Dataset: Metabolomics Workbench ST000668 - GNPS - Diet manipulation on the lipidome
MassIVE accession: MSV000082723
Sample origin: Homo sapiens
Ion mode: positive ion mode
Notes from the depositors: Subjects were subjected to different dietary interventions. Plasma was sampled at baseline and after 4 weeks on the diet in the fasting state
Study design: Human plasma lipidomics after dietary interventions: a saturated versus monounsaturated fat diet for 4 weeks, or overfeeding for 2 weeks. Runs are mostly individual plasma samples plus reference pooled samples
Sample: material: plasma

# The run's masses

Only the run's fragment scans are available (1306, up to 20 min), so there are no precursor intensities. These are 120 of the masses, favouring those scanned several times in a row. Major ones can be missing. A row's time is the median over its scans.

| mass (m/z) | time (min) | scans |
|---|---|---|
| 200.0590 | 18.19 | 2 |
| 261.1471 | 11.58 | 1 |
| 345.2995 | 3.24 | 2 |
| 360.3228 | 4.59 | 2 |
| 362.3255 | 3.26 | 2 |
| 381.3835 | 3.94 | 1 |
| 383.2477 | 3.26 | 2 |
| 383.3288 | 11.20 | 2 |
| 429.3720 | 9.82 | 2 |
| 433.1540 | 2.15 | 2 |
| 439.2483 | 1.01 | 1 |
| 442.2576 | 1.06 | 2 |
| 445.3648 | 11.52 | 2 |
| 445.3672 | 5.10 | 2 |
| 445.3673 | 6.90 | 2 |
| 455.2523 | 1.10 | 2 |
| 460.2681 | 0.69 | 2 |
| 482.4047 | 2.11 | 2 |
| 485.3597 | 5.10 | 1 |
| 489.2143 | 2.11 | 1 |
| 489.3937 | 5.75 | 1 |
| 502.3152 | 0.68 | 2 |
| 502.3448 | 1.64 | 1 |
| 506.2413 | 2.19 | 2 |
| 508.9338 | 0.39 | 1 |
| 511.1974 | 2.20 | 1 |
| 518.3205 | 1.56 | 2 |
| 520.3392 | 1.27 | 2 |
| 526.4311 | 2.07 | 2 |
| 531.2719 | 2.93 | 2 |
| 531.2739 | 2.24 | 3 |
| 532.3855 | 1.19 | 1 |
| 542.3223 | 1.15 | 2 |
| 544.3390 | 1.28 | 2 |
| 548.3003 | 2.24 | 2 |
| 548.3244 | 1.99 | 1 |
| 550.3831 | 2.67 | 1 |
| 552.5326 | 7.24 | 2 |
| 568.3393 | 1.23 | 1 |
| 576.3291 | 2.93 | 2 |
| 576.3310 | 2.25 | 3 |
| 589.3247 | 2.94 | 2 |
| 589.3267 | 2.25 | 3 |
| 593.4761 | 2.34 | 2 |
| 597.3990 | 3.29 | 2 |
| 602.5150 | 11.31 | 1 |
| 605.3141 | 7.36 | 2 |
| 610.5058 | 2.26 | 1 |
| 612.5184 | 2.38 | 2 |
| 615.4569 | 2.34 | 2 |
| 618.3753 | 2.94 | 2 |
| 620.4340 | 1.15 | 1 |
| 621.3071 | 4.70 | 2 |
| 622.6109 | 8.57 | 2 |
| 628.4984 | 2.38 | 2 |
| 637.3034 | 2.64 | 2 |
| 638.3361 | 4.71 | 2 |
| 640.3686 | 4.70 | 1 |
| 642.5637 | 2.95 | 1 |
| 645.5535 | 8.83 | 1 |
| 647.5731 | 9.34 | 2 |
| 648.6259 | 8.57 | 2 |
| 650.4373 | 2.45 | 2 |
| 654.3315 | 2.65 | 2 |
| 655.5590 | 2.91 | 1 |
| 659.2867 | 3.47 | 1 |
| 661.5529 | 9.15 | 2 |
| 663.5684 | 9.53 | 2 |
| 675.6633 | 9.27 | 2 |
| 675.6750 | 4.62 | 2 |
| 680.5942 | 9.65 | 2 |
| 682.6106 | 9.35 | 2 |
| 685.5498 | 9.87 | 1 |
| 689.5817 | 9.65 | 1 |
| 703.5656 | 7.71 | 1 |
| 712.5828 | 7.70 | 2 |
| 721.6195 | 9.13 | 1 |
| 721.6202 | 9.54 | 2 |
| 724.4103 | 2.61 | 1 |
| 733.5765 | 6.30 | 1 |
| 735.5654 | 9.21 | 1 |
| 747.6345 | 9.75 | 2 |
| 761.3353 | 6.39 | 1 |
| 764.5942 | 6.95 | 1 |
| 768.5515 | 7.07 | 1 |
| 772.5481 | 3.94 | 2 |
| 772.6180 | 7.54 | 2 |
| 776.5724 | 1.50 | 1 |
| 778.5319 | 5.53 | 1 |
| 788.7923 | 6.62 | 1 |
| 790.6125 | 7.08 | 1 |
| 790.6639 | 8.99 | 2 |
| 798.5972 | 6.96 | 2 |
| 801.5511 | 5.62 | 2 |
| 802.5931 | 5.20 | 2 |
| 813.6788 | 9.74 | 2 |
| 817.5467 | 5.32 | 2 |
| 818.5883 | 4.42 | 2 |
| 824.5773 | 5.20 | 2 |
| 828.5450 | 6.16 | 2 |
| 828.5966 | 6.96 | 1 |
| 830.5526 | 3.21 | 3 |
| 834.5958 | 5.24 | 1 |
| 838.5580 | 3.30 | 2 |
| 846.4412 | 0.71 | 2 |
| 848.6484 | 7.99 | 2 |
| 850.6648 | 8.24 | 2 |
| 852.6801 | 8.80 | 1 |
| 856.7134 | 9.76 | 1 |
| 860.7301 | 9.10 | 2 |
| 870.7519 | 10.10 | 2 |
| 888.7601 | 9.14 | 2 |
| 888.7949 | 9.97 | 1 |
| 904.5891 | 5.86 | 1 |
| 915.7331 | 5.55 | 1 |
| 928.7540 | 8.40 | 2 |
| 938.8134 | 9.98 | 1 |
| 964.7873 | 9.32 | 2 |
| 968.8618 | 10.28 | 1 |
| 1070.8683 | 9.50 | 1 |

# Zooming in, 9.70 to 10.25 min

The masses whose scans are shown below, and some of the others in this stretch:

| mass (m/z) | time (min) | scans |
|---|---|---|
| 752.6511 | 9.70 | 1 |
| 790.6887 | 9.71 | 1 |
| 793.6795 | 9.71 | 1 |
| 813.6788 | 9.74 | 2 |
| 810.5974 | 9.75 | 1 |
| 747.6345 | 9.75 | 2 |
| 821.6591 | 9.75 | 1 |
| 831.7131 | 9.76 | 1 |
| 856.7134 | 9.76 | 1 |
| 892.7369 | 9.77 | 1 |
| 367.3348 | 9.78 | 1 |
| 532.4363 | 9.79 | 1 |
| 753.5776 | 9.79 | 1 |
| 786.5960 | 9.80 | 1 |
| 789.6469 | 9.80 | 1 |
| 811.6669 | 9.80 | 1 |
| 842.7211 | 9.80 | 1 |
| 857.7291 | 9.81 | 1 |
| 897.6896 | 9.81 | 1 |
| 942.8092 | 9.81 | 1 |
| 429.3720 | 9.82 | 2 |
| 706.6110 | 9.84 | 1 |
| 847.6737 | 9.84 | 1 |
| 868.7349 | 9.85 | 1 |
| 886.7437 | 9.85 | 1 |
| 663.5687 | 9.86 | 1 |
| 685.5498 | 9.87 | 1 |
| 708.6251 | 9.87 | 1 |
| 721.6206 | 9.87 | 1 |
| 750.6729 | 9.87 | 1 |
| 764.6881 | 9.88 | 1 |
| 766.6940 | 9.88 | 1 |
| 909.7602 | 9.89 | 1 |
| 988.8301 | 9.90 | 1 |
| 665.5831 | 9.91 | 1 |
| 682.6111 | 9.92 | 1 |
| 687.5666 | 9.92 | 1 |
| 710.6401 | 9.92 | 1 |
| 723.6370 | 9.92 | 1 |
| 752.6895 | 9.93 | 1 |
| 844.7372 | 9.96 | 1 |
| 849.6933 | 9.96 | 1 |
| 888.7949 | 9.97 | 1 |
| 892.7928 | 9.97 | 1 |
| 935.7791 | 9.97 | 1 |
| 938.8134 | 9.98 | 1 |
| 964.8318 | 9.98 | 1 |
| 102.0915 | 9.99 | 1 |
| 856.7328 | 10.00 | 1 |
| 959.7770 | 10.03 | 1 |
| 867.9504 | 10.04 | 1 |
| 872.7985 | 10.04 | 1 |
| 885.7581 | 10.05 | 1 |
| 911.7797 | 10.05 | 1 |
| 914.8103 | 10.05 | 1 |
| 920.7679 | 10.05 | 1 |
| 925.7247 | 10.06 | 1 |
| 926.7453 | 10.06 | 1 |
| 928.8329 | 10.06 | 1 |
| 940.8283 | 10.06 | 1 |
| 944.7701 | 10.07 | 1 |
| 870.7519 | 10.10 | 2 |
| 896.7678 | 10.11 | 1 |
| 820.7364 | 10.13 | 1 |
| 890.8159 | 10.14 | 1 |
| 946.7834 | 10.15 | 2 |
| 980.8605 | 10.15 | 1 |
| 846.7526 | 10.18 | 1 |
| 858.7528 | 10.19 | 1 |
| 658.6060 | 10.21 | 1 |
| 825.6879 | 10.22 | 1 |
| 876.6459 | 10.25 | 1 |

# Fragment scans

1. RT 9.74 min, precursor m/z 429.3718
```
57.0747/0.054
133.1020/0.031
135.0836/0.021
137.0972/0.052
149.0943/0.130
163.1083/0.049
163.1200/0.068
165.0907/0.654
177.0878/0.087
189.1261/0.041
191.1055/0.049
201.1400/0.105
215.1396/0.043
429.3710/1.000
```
Composition C29H49O2+; not identified further. Confidence 0.97.
Peak assignments:
133.1020: C10H13+
165.0907: C10H13O2+
189.1261: C13H17O+
191.1055: C12H15O2+
429.3710: C29H49O2+ precursor

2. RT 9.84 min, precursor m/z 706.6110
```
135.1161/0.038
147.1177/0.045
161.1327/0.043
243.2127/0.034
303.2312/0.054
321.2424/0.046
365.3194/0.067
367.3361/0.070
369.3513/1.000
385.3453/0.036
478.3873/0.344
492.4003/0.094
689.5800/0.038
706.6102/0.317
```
[M+NH4]+ of CE 20:4;O, C47H76O3. Confidence 0.93.
Peak assignments:
161.1327: C12H17+
303.2312: C20H31O2+
321.2424: C20H33O3+
365.3194: C27H41+
367.3361: C27H43+
369.3513: C27H45+
706.6102: C47H80NO3+ precursor

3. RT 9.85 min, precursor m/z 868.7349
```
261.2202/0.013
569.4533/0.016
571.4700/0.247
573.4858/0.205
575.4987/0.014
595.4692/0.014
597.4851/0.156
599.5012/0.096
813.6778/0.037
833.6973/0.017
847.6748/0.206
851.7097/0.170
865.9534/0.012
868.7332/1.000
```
[M+NH4]+ of TG 52:6, C55H94O6 (rule-based lipid annotation). Sum composition; the individual chains are not resolved.
Peak assignments:
261.2202: C18H29O+
569.4533: C37H61O4+
571.4700: C37H63O4+
573.4858: C37H65O4+
575.4987: C37H67O4+
595.4692: C39H63O4+
597.4851: C39H65O4+
599.5012: C39H67O4+
813.6778: C51H91NO6+•
833.6973: C55H93O5+ (H2O + NH3 lost)
851.7097: C55H95O6+ (NH3 lost)
868.7332: C55H98NO6+ precursor

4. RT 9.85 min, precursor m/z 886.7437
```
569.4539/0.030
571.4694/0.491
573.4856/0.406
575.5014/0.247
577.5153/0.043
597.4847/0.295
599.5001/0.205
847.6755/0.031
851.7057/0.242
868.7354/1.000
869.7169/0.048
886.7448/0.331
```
Composition C55H100NO7+; not identified further. Confidence 0.99.
Peak assignments:
571.4694: C37H63O4+
573.4856: C37H65O4+
575.5014: C37H67O4+
577.5153: C37H69O4+
597.4847: C39H65O4+
599.5001: C39H67O4+
851.7057: C55H95O6+ (H2O + NH3 lost)
868.7354: C55H98NO6+ (H2O lost)
869.7169: C55H97O7+ (NH3 lost)
886.7448: C55H100NO7+ precursor

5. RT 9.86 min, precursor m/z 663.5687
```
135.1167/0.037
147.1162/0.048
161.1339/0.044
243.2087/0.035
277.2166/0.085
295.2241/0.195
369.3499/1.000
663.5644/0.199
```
Ion C45H75O3+, likely [M+H]+ of C45H74O3; structure open. Confidence 0.99. Class: Steroids and steroid derivatives.
Peak assignments:
147.1162: C11H15+
277.2166: C18H29O2+
369.3499: C27H45+
663.5644: C45H75O3+ precursor
Possible structures for C45H74O3 [M+H]+ (probability):
14% CCCCCc1oc(CCCCCCC(=O)OC2CCC3(C)C(=CCC4C3CCC3(C)C(C(C)CCCC(C)C)CCC43)C2)c(C)c1C
86% none of these

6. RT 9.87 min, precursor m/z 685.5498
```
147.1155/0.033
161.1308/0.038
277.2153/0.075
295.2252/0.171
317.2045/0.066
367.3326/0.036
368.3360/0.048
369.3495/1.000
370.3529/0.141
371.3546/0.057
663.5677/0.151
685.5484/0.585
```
Comes out with scan 5, and together they fit one molecule, C45H74O3, as [M+H]+ there and [M+Na]+ here. The ion is then C45H74NaO3+.
Peak assignments:
277.2153: C18H29O2+
685.5484: C45H74NaO3+ precursor

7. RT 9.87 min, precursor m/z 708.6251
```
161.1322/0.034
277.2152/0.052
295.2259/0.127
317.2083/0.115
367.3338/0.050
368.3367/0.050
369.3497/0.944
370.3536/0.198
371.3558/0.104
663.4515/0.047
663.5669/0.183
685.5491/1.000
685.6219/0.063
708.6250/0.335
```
Ion C47H82NO3+, likely [M+NH4]+ of C47H78O3; structure open. Confidence 0.78.
Peak assignments:
277.2152: C18H29O2+
295.2259: C18H31O3+
317.2083: C20H29O3+
367.3338: C27H43+
369.3497: C27H45+
663.5669: C45H75O3+ (C2H7N lost)
708.6250: C47H82NO3+ precursor
Possible structures for C47H78O3 [M+NH4]+ (probability):
7% CCCc1oc(CCCCCCCCCCC(=O)OC2CCC3(C)C(=CCC4C3CCC3(C)C(C(C)CCCC(C)C)CCC43)C2)c(C)c1C
93% none of these

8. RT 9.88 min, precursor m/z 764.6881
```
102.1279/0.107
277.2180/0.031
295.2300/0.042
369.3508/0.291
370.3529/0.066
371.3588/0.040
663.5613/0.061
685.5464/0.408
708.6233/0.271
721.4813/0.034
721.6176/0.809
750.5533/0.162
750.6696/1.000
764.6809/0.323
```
Mass differences fit C4H8 to 708.6233. Small ions: 102.1279 C6H16N+.

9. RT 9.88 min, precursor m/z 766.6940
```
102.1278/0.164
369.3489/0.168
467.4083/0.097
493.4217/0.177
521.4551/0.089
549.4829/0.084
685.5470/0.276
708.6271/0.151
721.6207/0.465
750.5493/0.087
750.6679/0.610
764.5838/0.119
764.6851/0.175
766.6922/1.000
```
Ion formula probably C47H92NO6+. This scan alone may not settle the call. Confidence 0.56.
Peak assignments:
369.3489: C27H45+
467.4083: C29H55O4+
493.4217: C31H57O4+
521.4551: C33H61O4+
549.4829: C35H65O4+

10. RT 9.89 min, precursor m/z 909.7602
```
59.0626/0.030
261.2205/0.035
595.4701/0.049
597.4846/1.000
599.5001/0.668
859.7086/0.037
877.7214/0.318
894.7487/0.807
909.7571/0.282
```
Composition C57H101N2O6+; not identified further. Another ion of the same compound would help confirm this. Confidence 0.95.

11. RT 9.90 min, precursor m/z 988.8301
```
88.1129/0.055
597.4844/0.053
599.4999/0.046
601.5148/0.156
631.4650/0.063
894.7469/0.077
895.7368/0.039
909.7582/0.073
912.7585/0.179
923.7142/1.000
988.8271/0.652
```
Ion formula probably C64H110NO6+. Some main peaks are unassigned, so the spectrum may be mixed.

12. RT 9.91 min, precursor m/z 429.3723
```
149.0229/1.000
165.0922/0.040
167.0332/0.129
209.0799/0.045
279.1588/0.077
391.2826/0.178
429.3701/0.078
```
Ion formula probably C29H49O2+. This scan alone may not settle the call. Some main peaks are unassigned, so the spectrum may be mixed.

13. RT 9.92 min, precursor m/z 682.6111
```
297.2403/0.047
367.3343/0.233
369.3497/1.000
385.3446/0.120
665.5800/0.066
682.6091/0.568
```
[M+NH4]+ of CE 18:2;O, C45H76O3. Confidence 0.94.
Peak assignments:
297.2403: C18H33O3+
367.3343: C27H43+
369.3497: C27H45+
385.3446: C27H45O+
682.6091: C45H80NO3+ precursor

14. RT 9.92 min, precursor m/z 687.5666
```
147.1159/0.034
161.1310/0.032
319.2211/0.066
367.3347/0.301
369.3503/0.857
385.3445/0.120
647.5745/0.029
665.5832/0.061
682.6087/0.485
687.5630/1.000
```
Comes out with scan 13, and the two masses fit one molecule, C45H76O3, as [M+NH4]+ there and [M+Na]+ here. Likely the lipid CE 18:2;O (C45H76O3, [M+Na]+). Another ion of the same compound would help confirm this. Confidence 0.88.

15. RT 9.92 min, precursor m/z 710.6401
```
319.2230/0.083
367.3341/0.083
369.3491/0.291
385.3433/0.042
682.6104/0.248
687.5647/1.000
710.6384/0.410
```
Ion formula probably C47H84NO3+. This scan alone may not settle the call. Some main peaks are unassigned, so the spectrum may be mixed.

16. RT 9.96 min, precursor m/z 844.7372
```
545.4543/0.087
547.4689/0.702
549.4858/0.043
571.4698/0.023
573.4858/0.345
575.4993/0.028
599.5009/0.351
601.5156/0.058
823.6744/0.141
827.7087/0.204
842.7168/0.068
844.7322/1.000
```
triacylglycerol; TG 50:4; C53H94O6; [M+NH4]+. Only the total of carbons and double bonds is known.
Peak assignments:
545.4543: C35H61O4+
547.4689: C35H63O4+
549.4858: C35H65O4+
573.4858: C37H65O4+
599.5009: C39H67O4+
601.5156: C39H69O4+
827.7087: C53H95O6+ (NH3 lost)
844.7322: C53H98NO6+ precursor

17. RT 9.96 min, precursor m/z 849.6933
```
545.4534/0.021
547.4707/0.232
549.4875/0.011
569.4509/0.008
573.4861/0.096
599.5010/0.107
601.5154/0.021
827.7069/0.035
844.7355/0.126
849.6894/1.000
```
Comes out with scan 16, and the two masses fit one molecule, C53H94O6, as [M+NH4]+ there and [M+Na]+ here. The ion is then C53H94NaO6+.

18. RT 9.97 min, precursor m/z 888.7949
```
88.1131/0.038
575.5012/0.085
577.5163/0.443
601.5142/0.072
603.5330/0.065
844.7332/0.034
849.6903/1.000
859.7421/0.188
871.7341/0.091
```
Ion formula probably C56H106NO6+. This scan alone may not settle the call.

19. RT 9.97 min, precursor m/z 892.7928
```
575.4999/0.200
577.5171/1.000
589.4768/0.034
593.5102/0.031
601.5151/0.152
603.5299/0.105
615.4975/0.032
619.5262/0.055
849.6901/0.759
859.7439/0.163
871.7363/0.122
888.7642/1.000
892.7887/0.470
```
Ion formula probably C55H106NO7+.

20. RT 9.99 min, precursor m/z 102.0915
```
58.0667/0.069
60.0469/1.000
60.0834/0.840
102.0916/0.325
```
Ion formula probably C5H12NO+.

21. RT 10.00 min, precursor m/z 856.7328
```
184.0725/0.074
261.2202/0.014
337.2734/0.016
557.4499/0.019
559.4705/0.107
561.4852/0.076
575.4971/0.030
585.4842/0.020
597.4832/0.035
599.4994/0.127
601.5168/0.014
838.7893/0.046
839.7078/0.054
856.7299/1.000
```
Level 3: TG 51:5 | C54H94O6 | [M+NH4]+.
Peak assignments:
261.2202: C18H29O+
337.2734: C21H37O3+
559.4705: C36H63O4+
561.4852: C36H65O4+
585.4842: C38H65O4+
597.4832: C39H65O4+
599.4994: C39H67O4+
601.5168: C39H69O4+
839.7078: C54H95O6+ (NH3 lost)
856.7299: C54H98NO6+ precursor

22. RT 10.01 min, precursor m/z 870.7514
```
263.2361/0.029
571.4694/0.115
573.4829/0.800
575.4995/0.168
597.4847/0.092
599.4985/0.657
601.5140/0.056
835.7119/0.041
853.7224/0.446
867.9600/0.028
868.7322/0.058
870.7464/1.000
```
Level 3: TG 52:5 | C55H96O6 | [M+NH4]+.
Peak assignments:
571.4694: C37H63O4+
573.4829: C37H65O4+
575.4995: C37H67O4+
597.4847: C39H65O4+
599.4985: C39H67O4+
601.5140: C39H69O4+
835.7119: C55H95O5+ (H2O + NH3 lost)
853.7224: C55H97O6+ (NH3 lost)
870.7464: C55H100NO6+ precursor

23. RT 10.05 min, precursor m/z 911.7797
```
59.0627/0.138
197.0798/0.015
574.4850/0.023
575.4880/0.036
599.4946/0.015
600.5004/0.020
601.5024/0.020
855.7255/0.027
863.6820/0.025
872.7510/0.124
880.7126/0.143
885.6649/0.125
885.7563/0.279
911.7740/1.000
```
Composition C57H103N2O6+; not identified further. Another ion of the same compound would help confirm this.

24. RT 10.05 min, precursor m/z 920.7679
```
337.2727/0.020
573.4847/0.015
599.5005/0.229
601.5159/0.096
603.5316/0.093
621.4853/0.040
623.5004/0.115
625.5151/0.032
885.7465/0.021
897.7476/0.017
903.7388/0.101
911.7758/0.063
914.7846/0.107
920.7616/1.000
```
Level 3: TG 56:8 | C59H98O6 | [M+NH4]+.
Peak assignments:
337.2727: C21H37O3+
573.4847: C37H65O4+
599.5005: C39H67O4+
601.5159: C39H69O4+
603.5316: C39H71O4+
621.4853: C41H65O4+
623.5004: C41H67O4+
625.5151: C41H69O4+
903.7388: C59H99O6+ (NH3 lost)
920.7616: C59H102NO6+ precursor

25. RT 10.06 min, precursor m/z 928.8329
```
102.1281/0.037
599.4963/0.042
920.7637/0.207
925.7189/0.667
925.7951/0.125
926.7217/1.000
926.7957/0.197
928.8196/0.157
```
Ion formula probably C59H110NO6+. Some main peaks are unassigned, so the spectrum may be mixed.

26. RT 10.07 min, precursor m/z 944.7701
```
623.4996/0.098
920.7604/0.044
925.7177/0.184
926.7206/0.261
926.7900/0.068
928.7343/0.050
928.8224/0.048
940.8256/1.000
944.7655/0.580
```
Ion formula probably C61H102NO6+. Some main peaks are unassigned, so the spectrum may be mixed.

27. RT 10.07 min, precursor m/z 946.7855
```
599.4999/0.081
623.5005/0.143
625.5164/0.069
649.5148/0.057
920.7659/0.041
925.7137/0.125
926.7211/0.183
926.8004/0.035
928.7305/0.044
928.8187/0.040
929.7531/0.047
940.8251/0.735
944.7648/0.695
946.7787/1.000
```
Ion formula probably C61H104NO6+.

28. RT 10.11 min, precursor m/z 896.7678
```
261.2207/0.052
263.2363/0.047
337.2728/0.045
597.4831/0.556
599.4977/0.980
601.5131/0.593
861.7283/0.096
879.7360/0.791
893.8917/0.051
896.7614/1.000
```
[M+NH4]+ of TG 54:6, C57H98O6 (rule-based lipid annotation). Sum composition; the individual chains are not resolved.
Peak assignments:
261.2207: C18H29O+
263.2363: C18H31O+
337.2728: C21H37O3+
597.4831: C39H65O4+
861.7283: C57H97O5+ (H2O + NH3 lost)
879.7360: C57H99O6+ (NH3 lost)
896.7614: C57H102NO6+ precursor

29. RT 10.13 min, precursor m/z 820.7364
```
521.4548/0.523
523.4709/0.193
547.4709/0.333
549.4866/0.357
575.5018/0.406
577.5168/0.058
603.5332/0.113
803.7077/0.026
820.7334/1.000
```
triacylglycerol; TG 48:2; C51H94O6; [M+NH4]+. Sum composition; the individual chains are not resolved.
Peak assignments:
521.4548: C33H61O4+
523.4709: C33H63O4+
547.4709: C35H63O4+
549.4866: C35H65O4+
575.5018: C37H67O4+
577.5168: C37H69O4+
603.5332: C39H71O4+
803.7077: C51H95O6+ (NH3 lost)
820.7334: C51H98NO6+ precursor

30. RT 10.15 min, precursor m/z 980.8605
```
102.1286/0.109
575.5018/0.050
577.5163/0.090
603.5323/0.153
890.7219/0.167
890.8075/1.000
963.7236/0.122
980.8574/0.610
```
Ion formula probably C63H114NO6+. Confidence 0.75.
Peak assignments:
575.5018: C37H67O4+
577.5163: C37H69O4+
603.5323: C39H71O4+
890.8075: C63H104NO+
980.8574: C63H114NO6+ precursor

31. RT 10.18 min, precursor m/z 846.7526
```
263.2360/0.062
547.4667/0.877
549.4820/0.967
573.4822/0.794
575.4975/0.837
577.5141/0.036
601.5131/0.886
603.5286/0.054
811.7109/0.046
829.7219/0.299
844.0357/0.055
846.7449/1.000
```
Level 3: TG 50:3 | C53H96O6 | [M+NH4]+. Only the total of carbons and double bonds is known.
Peak assignments:
263.2360: C18H31O+
811.7109: C53H95O5+ (H2O + NH3 lost)
829.7219: C53H97O6+ (NH3 lost)
846.7449: C53H100NO6+ precursor

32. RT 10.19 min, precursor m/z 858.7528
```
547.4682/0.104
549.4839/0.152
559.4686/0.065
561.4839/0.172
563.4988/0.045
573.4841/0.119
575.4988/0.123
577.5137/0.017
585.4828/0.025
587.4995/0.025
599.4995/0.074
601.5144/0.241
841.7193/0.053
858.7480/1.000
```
Composition C54H100NO6+; not identified further. Confidence 0.99. Class: Glycerolipids.
Peak assignments:
547.4682: C35H63O4+
549.4839: C35H65O4+
559.4686: C36H63O4+
561.4839: C36H65O4+
563.4988: C36H67O4+
573.4841: C37H65O4+
575.4988: C37H67O4+
585.4828: C38H65O4+
587.4995: C38H67O4+
599.4995: C39H67O4+
601.5144: C39H69O4+
858.7480: C54H100NO6+ precursor

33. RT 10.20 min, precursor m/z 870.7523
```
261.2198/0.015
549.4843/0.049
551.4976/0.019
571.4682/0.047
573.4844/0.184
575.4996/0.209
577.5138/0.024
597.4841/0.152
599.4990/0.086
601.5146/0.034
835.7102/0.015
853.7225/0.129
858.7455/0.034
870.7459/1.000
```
triacylglycerol; TG 52:5; C55H96O6; [M+NH4]+.
Peak assignments:
261.2198: C18H29O+
549.4843: C35H65O4+
571.4682: C37H63O4+
573.4844: C37H65O4+
575.4996: C37H67O4+
597.4841: C39H65O4+
599.4990: C39H67O4+
601.5146: C39H69O4+
835.7102: C55H95O5+ (H2O + NH3 lost)
853.7225: C55H97O6+ (NH3 lost)
870.7459: C55H100NO6+ precursor

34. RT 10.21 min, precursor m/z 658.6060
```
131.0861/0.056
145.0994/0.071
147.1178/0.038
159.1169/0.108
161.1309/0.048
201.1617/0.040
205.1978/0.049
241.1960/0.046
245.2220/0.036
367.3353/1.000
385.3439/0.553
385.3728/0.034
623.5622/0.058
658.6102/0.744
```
Small ions: 159.1169 C12H15+, 131.0861 C10H11+.

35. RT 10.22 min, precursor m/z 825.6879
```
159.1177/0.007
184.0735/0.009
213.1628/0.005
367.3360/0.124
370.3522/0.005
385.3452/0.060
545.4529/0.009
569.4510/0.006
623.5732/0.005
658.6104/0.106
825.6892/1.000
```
Ion formula probably C51H94NaO6+. This scan alone may not settle the call. Confidence 0.70.
Peak assignments:
213.1628: C16H21+
367.3360: C27H43+
569.4510: C35H62NaO4+
825.6892: C51H94NaO6+ precursor

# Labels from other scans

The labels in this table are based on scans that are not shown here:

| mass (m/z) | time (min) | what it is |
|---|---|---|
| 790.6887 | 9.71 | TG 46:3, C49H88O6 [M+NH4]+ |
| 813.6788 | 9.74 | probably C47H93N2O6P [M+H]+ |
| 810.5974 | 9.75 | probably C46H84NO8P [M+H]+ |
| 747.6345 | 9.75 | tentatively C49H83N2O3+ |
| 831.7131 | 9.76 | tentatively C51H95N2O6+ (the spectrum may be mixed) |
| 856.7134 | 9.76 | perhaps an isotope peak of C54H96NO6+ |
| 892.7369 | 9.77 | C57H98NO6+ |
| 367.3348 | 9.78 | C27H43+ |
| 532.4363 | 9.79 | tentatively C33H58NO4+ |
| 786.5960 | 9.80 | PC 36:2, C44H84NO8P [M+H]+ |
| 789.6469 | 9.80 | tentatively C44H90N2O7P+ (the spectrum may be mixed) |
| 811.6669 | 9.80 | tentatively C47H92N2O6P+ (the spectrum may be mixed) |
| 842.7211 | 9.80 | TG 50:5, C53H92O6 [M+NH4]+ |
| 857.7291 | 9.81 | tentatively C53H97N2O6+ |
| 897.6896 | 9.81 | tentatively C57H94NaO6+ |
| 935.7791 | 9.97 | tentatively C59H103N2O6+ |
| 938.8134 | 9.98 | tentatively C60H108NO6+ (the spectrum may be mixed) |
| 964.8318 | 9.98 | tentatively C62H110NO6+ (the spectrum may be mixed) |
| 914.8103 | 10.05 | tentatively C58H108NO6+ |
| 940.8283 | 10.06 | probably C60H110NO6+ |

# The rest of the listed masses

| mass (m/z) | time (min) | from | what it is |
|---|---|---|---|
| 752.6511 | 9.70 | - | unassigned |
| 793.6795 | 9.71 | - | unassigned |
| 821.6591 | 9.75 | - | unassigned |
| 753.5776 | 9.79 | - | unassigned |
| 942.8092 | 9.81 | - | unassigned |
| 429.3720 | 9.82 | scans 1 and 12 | C29H49O2+ |
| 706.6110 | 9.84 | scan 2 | CE 20:4;O, C47H76O3 [M+NH4]+ |
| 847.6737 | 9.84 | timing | probably [M+Na]+ of the molecule that gives 842.7211 (TG 50:5) |
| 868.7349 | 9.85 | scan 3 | TG 52:6, C55H94O6 [M+NH4]+ |
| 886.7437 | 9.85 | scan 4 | C55H100NO7+ |
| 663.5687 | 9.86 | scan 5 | probably C45H74O3 [M+H]+ |
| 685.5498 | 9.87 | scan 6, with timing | probably [M+Na]+ of the molecule that gives 663.5687 (C45H74O3) |
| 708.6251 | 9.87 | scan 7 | probably C47H78O3 [M+NH4]+ |
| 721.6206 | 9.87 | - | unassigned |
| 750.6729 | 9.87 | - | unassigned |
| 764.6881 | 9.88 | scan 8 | unassigned |
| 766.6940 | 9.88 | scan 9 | tentatively C47H92NO6+ |
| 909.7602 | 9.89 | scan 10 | probably C57H101N2O6+ |
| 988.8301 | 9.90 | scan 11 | tentatively C64H110NO6+ (the spectrum may be mixed) |
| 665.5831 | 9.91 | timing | probably [M+H]+ of the molecule that gives 682.6111 (CE 18:2;O) |
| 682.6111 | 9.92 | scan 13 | CE 18:2;O, C45H76O3 [M+NH4]+ |
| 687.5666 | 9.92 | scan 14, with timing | probably [M+Na]+ of the molecule that gives 682.6111 (CE 18:2;O) |
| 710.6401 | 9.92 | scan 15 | tentatively C47H84NO3+ (the spectrum may be mixed) |
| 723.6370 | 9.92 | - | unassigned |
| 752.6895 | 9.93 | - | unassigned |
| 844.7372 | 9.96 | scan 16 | TG 50:4, C53H94O6 [M+NH4]+ |
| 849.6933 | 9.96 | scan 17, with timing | probably [M+Na]+ of the molecule that gives 844.7372 (TG 50:4) |
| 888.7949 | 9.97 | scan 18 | tentatively C56H106NO6+ |
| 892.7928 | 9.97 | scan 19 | tentatively C55H106NO7+ |
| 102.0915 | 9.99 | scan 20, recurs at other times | tentatively C5H12NO+ (perhaps background, or a peak's tail) |
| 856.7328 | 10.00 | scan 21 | TG 51:5, C54H94O6 [M+NH4]+ |
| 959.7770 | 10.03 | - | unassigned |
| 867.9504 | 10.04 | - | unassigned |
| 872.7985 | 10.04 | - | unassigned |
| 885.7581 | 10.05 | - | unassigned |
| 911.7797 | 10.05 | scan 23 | probably C57H103N2O6+ |
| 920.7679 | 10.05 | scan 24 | TG 56:8, C59H98O6 [M+NH4]+ |
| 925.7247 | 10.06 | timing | probably [M+Na]+ of the molecule that gives 920.7679 (TG 56:8) |
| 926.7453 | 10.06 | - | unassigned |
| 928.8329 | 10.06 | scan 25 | tentatively C59H110NO6+ (the spectrum may be mixed) |
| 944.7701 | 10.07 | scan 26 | tentatively C61H102NO6+ (the spectrum may be mixed) |
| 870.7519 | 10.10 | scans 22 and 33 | TG 52:5, C55H96O6 [M+NH4]+ |
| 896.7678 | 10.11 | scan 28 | TG 54:6, C57H98O6 [M+NH4]+ |
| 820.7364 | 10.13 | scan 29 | TG 48:2, C51H94O6 [M+NH4]+ |
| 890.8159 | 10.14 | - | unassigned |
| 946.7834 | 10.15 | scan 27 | tentatively C61H104NO6+ |
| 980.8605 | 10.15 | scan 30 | tentatively C63H114NO6+ |
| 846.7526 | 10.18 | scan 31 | TG 50:3, C53H96O6 [M+NH4]+ |
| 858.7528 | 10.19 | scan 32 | C54H100NO6+ |
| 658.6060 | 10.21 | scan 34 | unassigned |
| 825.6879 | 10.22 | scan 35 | tentatively C51H94NaO6+ |
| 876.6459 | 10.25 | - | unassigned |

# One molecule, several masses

- At 9.80 min, 2 masses probably come from one molecule, TG 50:5 (C53H92O6): 842.7211 [M+NH4]+ and 847.6737 [M+Na]+.
- At 9.86 min, 2 masses probably come from one molecule, C45H74O3: 663.5687 [M+H]+ and 685.5498 [M+Na]+.
- At 9.92 min, 3 masses probably come from one molecule, CE 18:2;O (C45H76O3): 682.6111 [M+NH4]+, 665.5831 [M+H]+ and 687.5666 [M+Na]+.
- At 9.96 min, 2 masses probably come from one molecule, TG 50:4 (C53H94O6): 844.7372 [M+NH4]+ and 849.6933 [M+Na]+.
- At 10.05 min, 2 masses probably come from one molecule, TG 56:8 (C59H98O6): 920.7679 [M+NH4]+ and 925.7247 [M+Na]+.